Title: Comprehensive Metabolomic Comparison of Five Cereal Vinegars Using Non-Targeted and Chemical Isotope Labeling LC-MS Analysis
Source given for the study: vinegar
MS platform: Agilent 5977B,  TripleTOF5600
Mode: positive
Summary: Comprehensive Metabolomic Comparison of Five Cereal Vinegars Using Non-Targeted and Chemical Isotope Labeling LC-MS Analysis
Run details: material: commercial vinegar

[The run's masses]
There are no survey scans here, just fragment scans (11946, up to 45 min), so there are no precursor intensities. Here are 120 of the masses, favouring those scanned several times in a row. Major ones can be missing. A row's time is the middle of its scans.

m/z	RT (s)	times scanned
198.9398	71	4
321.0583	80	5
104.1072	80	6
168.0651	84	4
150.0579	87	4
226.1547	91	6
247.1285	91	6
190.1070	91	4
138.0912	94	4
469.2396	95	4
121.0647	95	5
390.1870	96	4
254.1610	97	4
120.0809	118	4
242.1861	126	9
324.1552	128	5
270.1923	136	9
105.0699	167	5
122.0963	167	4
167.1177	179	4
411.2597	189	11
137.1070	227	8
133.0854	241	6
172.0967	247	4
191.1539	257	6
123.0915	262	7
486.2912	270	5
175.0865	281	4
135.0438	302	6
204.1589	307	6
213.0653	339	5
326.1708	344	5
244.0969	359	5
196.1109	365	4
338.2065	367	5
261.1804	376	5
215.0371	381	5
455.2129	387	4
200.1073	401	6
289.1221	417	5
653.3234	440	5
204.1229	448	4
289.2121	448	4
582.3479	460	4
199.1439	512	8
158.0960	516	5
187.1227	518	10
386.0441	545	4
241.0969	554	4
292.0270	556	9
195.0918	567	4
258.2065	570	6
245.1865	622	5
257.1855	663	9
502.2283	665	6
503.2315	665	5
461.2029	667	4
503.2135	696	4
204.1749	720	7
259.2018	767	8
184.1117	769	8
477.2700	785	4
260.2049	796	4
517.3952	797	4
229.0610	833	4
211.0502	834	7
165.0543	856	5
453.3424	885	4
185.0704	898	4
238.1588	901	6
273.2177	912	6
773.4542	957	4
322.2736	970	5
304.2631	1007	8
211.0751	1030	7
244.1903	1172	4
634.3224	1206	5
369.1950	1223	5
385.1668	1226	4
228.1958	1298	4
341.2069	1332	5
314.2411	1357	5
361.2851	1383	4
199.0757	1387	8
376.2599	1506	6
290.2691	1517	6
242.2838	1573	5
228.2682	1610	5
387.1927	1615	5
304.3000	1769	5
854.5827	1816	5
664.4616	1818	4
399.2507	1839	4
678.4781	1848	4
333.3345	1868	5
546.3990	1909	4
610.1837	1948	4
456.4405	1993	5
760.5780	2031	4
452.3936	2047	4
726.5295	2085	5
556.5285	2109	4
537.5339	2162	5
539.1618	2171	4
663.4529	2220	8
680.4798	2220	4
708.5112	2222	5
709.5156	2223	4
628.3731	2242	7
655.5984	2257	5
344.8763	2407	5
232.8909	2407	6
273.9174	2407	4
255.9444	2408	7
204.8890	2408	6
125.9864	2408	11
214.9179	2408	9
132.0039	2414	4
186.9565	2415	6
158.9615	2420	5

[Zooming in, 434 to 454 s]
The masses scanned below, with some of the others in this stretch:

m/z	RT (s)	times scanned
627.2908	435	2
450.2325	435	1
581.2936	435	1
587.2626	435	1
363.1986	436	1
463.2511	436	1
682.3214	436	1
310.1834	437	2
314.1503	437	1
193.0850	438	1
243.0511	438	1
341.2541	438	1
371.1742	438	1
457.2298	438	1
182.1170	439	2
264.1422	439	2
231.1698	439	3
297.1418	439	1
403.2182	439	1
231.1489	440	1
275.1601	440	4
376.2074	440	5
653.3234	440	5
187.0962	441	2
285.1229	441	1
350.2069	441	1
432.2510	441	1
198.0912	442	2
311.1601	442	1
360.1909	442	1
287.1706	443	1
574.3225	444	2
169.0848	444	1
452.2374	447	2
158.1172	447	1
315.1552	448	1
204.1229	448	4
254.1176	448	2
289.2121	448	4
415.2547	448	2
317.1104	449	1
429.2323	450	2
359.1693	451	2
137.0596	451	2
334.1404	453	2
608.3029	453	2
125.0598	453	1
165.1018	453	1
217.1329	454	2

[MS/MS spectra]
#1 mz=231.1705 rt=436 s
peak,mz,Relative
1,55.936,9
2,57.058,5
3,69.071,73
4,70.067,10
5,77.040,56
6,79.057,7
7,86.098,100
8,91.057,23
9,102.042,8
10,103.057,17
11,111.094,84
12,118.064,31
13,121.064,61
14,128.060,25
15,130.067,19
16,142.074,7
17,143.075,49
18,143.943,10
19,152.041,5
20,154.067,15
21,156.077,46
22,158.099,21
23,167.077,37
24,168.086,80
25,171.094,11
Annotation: Ion formula probably C11H23N2O3+. A better scan would help confirm this. Some main peaks are unassigned, so the spectrum may be mixed.

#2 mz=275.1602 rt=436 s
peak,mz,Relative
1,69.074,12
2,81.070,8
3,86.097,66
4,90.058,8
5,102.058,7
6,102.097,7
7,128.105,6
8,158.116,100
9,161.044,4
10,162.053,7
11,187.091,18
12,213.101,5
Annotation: By mass alone: 86.097 C5H12N+, 81.070 C6H9+. Possible markers: 86.097 (leucine or isoleucine immonium). Formula: undetermined. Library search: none.

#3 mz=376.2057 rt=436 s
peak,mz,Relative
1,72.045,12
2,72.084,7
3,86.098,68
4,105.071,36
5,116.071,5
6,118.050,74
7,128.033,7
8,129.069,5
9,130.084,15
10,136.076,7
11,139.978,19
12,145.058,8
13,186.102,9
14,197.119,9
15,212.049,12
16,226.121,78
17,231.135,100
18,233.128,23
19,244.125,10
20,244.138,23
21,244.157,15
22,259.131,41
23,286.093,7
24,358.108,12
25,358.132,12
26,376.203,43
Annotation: Likely formula C16H29N3O7 ([M+H]+, ion C16H30N3O7+). A better scan would help confirm this.
Peaks:
- 72.045 = C3H6NO+
- 105.071 = C8H9+
- 116.071 = C5H10NO2+
- 118.050 = C4H8NO3+
- 129.069 = C10H9+
- 136.076 = C8H10NO+
- 186.102 = C11H12N3+
- 197.119 = C11H17O3+
- 226.121 = C12H18O4+•
- 231.135 = C10H19N2O4+
- 233.128 = C13H17N2O2+
- 244.157 = C15H20N2O+•
- 259.131 = C11H19N2O5+

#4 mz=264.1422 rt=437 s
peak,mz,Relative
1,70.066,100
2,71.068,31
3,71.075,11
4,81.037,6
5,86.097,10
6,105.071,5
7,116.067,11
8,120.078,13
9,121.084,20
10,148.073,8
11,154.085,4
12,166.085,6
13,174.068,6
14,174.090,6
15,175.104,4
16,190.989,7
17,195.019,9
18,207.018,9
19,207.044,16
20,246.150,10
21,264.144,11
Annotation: By mass alone: 105.071 C8H9+, 86.097 C5H12N+, 70.066 C4H8N+. Possible markers: 70.066 (proline immonium). Formula: undetermined. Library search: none.

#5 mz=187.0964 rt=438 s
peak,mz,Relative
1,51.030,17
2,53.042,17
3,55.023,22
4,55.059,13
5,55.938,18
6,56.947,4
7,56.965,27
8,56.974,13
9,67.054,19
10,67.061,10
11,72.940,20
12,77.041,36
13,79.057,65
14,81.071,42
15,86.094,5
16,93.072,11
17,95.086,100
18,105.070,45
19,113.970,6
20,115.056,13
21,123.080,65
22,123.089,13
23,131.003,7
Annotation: Composition C9H15O4+; not identified further. A better scan would help confirm this. Some main peaks are unassigned, so the spectrum may be mixed.

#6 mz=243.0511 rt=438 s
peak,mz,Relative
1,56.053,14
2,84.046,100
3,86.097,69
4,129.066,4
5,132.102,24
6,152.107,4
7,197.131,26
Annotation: By mass alone: 84.046 C4H6NO+. Possible markers: 84.046 (glutamate or glutamine fragment). Formula: undetermined. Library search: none.

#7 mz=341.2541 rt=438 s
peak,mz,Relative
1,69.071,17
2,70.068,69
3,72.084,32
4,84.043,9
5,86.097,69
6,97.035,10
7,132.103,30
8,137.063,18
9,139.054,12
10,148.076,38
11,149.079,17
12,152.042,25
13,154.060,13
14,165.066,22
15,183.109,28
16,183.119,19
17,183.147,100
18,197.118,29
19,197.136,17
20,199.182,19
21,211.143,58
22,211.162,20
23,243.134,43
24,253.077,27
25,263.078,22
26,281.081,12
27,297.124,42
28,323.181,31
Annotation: Likely formula C17H32N4O3 ([M+H]+, ion C17H33N4O3+).

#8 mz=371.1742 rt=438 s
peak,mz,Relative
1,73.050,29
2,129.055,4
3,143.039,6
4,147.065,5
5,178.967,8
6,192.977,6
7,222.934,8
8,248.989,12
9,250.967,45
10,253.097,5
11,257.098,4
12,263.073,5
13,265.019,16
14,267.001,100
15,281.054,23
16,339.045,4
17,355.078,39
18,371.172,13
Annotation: Likely siloxane background ion.

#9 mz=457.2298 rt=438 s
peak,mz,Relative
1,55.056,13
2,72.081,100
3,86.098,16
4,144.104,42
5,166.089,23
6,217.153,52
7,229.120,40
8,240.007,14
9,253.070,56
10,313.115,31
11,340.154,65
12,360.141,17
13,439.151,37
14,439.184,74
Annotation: By mass alone: 86.098 C5H12N+, 72.081 C4H10N+. Possible markers: 86.098 (leucine or isoleucine immonium). Formula: undetermined. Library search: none.

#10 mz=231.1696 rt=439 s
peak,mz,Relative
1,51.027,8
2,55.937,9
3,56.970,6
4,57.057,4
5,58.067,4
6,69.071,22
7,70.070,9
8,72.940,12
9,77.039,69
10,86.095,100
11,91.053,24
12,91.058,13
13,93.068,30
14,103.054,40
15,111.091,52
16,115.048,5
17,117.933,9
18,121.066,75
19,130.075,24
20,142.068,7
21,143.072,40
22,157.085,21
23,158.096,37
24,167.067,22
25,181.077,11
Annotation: Composition C11H23N2O3+; not identified further. A better scan would help confirm this.
Peaks:
- 69.071 = C5H9+
- 77.039 = C6H5+
- 103.054 = C8H7+
- 111.091 = C6H11N2+
- 121.066 = C8H9O+
- 157.085 = C8H13O3+ (loss of C3H10N2)

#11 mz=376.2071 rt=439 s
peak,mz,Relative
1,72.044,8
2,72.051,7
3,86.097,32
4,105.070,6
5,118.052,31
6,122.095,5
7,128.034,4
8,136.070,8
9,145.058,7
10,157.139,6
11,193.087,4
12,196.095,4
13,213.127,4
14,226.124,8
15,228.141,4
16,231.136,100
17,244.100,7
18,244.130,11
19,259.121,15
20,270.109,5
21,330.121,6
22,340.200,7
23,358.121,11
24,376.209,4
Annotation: Likely formula C16H29N3O7 ([M+H]+, ion C16H30N3O7+).
Ranked candidates for C16H29N3O7 [M+H]+:
- CCC(C)C(NC(=O)C(N)CC(O)C(=O)O)C(=O)NC(C(=O)O)C(C)C (in silico) 0.07
- CC(C)CC(NC(=O)C(N)CC(O)C(=O)O)C(=O)NC(C(=O)O)C(C)C (in silico) 0.04
- not listed 0.89
Peaks:
- 72.044 = C3H6NO+
- 86.097 = C5H12N+
- 105.070 = C8H9+
- 128.034 = C5H6NO3+
- 193.087 = C11H13O3+
- 213.127 = C15H17O+
- 226.124 = C15H16NO+
- 231.136 = C13H17N3O+•
- 244.130 = C10H18N3O4+
- 259.121 = C15H17NO3+•
- 376.209 = precursor

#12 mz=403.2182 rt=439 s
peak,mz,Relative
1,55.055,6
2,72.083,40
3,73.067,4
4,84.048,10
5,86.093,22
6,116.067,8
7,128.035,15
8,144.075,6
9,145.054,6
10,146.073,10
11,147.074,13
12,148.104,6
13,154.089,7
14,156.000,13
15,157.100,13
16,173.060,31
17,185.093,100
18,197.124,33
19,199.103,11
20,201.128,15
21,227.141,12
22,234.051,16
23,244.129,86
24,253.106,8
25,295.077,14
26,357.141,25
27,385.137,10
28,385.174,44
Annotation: By mass alone: 128.035 C5H6NO3+, 55.055 C4H7+. Formula: undetermined. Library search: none.

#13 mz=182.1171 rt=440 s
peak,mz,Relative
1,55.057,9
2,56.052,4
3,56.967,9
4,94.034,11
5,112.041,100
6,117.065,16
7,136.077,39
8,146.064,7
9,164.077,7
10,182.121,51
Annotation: Mass differences fit C2H6O to 136.077. By mass alone: 136.077 C8H10NO+. Possible markers: 136.077 (tyrosine immonium). Formula: undetermined. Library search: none.

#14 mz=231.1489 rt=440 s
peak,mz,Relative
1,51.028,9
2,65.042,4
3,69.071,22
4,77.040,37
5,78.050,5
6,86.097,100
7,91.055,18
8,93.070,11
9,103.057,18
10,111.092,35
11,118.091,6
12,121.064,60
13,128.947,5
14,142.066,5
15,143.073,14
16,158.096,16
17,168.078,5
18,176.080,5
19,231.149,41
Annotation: Likely formula C14H18N2O ([M+H]+, ion C14H19N2O+).
Peaks:
- 69.071 = C5H9+
- 86.097 = C5H12N+
- 91.055 = C7H7+
- 93.070 = C7H9+
- 111.092 = C6H11N2+
- 142.066 = C10H8N+ (loss of C4H11NO)
- 143.073 = C10H9N+•
- 158.096 = C11H12N+ (loss of C3H7NO)
- 231.149 = precursor

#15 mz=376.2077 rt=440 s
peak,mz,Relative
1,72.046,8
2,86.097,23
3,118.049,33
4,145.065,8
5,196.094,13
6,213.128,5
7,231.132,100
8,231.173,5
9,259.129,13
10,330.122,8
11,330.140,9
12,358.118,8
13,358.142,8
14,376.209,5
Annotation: Likely formula C16H29N3O7 ([M+H]+, ion C16H30N3O7+).

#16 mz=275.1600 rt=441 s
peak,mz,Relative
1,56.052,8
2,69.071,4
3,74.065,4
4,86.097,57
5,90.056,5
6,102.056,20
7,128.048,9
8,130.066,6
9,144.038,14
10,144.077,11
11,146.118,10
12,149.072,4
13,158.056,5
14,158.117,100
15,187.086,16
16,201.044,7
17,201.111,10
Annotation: Likely formula C12H22N2O5 ([M+H]+, ion C12H23N2O5+).
Ranked candidates for C12H22N2O5 [M+H]+:
- CCC(C)C(NC(=O)C(C)O)C(=O)NC(C)C(=O)O (in silico) 0.13
- not listed 0.87
Peaks:
- 86.097 = C5H12N+
- 90.056 = C3H8NO2+
- 130.066 = C9H8N+
- 146.118 = C7H16NO2+
- 149.072 = C8H9N2O+
- 158.117 = C8H16NO2+
- 187.086 = C11H11N2O+

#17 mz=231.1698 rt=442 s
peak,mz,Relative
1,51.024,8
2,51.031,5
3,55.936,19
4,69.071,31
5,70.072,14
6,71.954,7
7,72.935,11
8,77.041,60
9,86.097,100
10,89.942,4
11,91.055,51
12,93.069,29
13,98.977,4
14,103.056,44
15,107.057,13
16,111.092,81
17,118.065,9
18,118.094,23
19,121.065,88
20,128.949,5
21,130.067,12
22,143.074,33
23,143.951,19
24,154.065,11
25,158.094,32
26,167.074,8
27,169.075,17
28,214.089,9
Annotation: [M+H]+ of C11H22N2O3; a weak lead is H-Ile-Val-OH, CCC(C)C(N)C(=O)NC(C(=O)O)C(C)C or something close to it. Likely class: Carboxylic acids and derivatives. A better scan would help confirm this.
Ranked candidates for C11H22N2O3 [M+H]+:
- H-Ile-Val-OH, CCC(C)C(N)C(=O)NC(C(=O)O)C(C)C 0.47
- Leucylvaline, CC(C)CC(N)C(=O)NC(C(=O)O)C(C)C 0.06
- not listed 0.47
Peaks:
- 51.024 = C4H3+
- 69.071 = C5H9+
- 86.097 = C5H12N+
- 91.055 = C7H7+
- 111.092 = C6H11N2+
- 118.065 = C8H8N+
- 121.065 = C8H9O+

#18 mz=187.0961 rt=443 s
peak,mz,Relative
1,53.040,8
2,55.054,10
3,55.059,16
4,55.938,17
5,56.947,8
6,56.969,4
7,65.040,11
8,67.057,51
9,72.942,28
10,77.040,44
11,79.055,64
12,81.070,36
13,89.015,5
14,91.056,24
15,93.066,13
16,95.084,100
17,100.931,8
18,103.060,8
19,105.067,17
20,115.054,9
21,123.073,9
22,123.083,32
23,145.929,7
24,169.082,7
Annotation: Composition C9H15O4+; not identified further. A better scan would help confirm this. Some main peaks are unassigned, so the spectrum may be mixed.

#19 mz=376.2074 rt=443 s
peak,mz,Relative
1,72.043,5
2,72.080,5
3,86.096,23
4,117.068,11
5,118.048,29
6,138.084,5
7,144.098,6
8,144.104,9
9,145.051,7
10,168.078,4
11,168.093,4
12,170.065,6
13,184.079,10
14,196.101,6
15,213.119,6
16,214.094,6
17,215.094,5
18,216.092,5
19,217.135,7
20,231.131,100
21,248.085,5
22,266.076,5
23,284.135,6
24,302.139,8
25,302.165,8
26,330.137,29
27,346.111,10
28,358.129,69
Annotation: Composition C16H30N3O7+; not identified further. A better scan would help confirm this.

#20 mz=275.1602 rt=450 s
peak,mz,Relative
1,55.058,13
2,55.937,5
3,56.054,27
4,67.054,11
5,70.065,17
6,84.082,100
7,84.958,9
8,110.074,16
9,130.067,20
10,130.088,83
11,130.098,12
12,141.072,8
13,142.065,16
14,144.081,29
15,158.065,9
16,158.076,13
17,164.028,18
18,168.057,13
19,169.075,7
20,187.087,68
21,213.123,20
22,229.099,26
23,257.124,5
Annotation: Likely formula C12H22N2O5 ([M+H]+, ion C12H23N2O5+). A better scan would help confirm this.
Ranked candidates for C12H22N2O5 [M+H]+:
- CCC(C)C(NC(=O)C(C)O)C(=O)NC(C)C(=O)O (in silico) 0.12
- not listed 0.88
Peaks:
- 67.054 = C5H7+
- 70.065 = C4H8N+
- 84.082 = C5H10N+
- 130.067 = C9H8N+
- 142.065 = C10H8N+
- 144.081 = C10H10N+
- 187.087 = C11H11N2O+
- 213.123 = C10H17N2O3+ (loss of C2H6O2)

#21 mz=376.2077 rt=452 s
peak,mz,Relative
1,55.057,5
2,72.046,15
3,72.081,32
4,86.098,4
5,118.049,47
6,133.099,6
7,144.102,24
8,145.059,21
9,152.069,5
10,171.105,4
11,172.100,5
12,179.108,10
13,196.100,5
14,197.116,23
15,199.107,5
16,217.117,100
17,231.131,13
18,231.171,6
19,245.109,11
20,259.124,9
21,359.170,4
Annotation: By mass alone: 118.049 C4H8NO3+, 72.081 C4H10N+. Formula: undetermined. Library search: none.

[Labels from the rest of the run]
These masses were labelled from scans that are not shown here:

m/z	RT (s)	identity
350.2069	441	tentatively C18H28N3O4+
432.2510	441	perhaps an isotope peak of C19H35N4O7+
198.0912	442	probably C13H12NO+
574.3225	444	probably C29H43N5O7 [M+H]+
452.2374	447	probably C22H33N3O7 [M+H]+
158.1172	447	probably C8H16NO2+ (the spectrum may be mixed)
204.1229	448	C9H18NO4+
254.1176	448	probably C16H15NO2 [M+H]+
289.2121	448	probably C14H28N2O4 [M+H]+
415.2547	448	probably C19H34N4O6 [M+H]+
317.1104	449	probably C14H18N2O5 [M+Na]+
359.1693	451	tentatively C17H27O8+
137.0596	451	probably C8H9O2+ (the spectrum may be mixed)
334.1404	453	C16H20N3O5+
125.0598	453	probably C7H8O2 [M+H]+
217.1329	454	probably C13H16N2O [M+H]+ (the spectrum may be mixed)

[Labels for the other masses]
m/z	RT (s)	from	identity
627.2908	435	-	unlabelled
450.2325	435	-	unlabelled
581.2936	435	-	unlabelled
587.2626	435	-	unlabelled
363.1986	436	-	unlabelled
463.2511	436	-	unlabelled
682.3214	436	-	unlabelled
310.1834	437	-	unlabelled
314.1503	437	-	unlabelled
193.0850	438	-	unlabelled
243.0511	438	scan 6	unlabelled
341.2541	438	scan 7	probably C17H32N4O3 [M+H]+
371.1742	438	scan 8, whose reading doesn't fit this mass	unlabelled
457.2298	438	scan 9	unlabelled
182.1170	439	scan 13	unlabelled
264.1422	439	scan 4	unlabelled
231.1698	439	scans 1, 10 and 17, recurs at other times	tentatively H-Ile-Val-OH or an isomer, C11H22N2O3 [M+H]+ (perhaps background, or a peak's tail)
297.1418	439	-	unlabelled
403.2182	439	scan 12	unlabelled
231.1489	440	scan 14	probably C14H18N2O [M+H]+
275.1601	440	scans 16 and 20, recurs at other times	probably C12H22N2O5 [M+H]+ (perhaps background, or a peak's tail)
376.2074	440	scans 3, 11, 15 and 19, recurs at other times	probably C16H29N3O7 [M+H]+ (perhaps background, or a peak's tail)
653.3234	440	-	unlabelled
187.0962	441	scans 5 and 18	probably C9H15O4+ (the spectrum may be mixed)
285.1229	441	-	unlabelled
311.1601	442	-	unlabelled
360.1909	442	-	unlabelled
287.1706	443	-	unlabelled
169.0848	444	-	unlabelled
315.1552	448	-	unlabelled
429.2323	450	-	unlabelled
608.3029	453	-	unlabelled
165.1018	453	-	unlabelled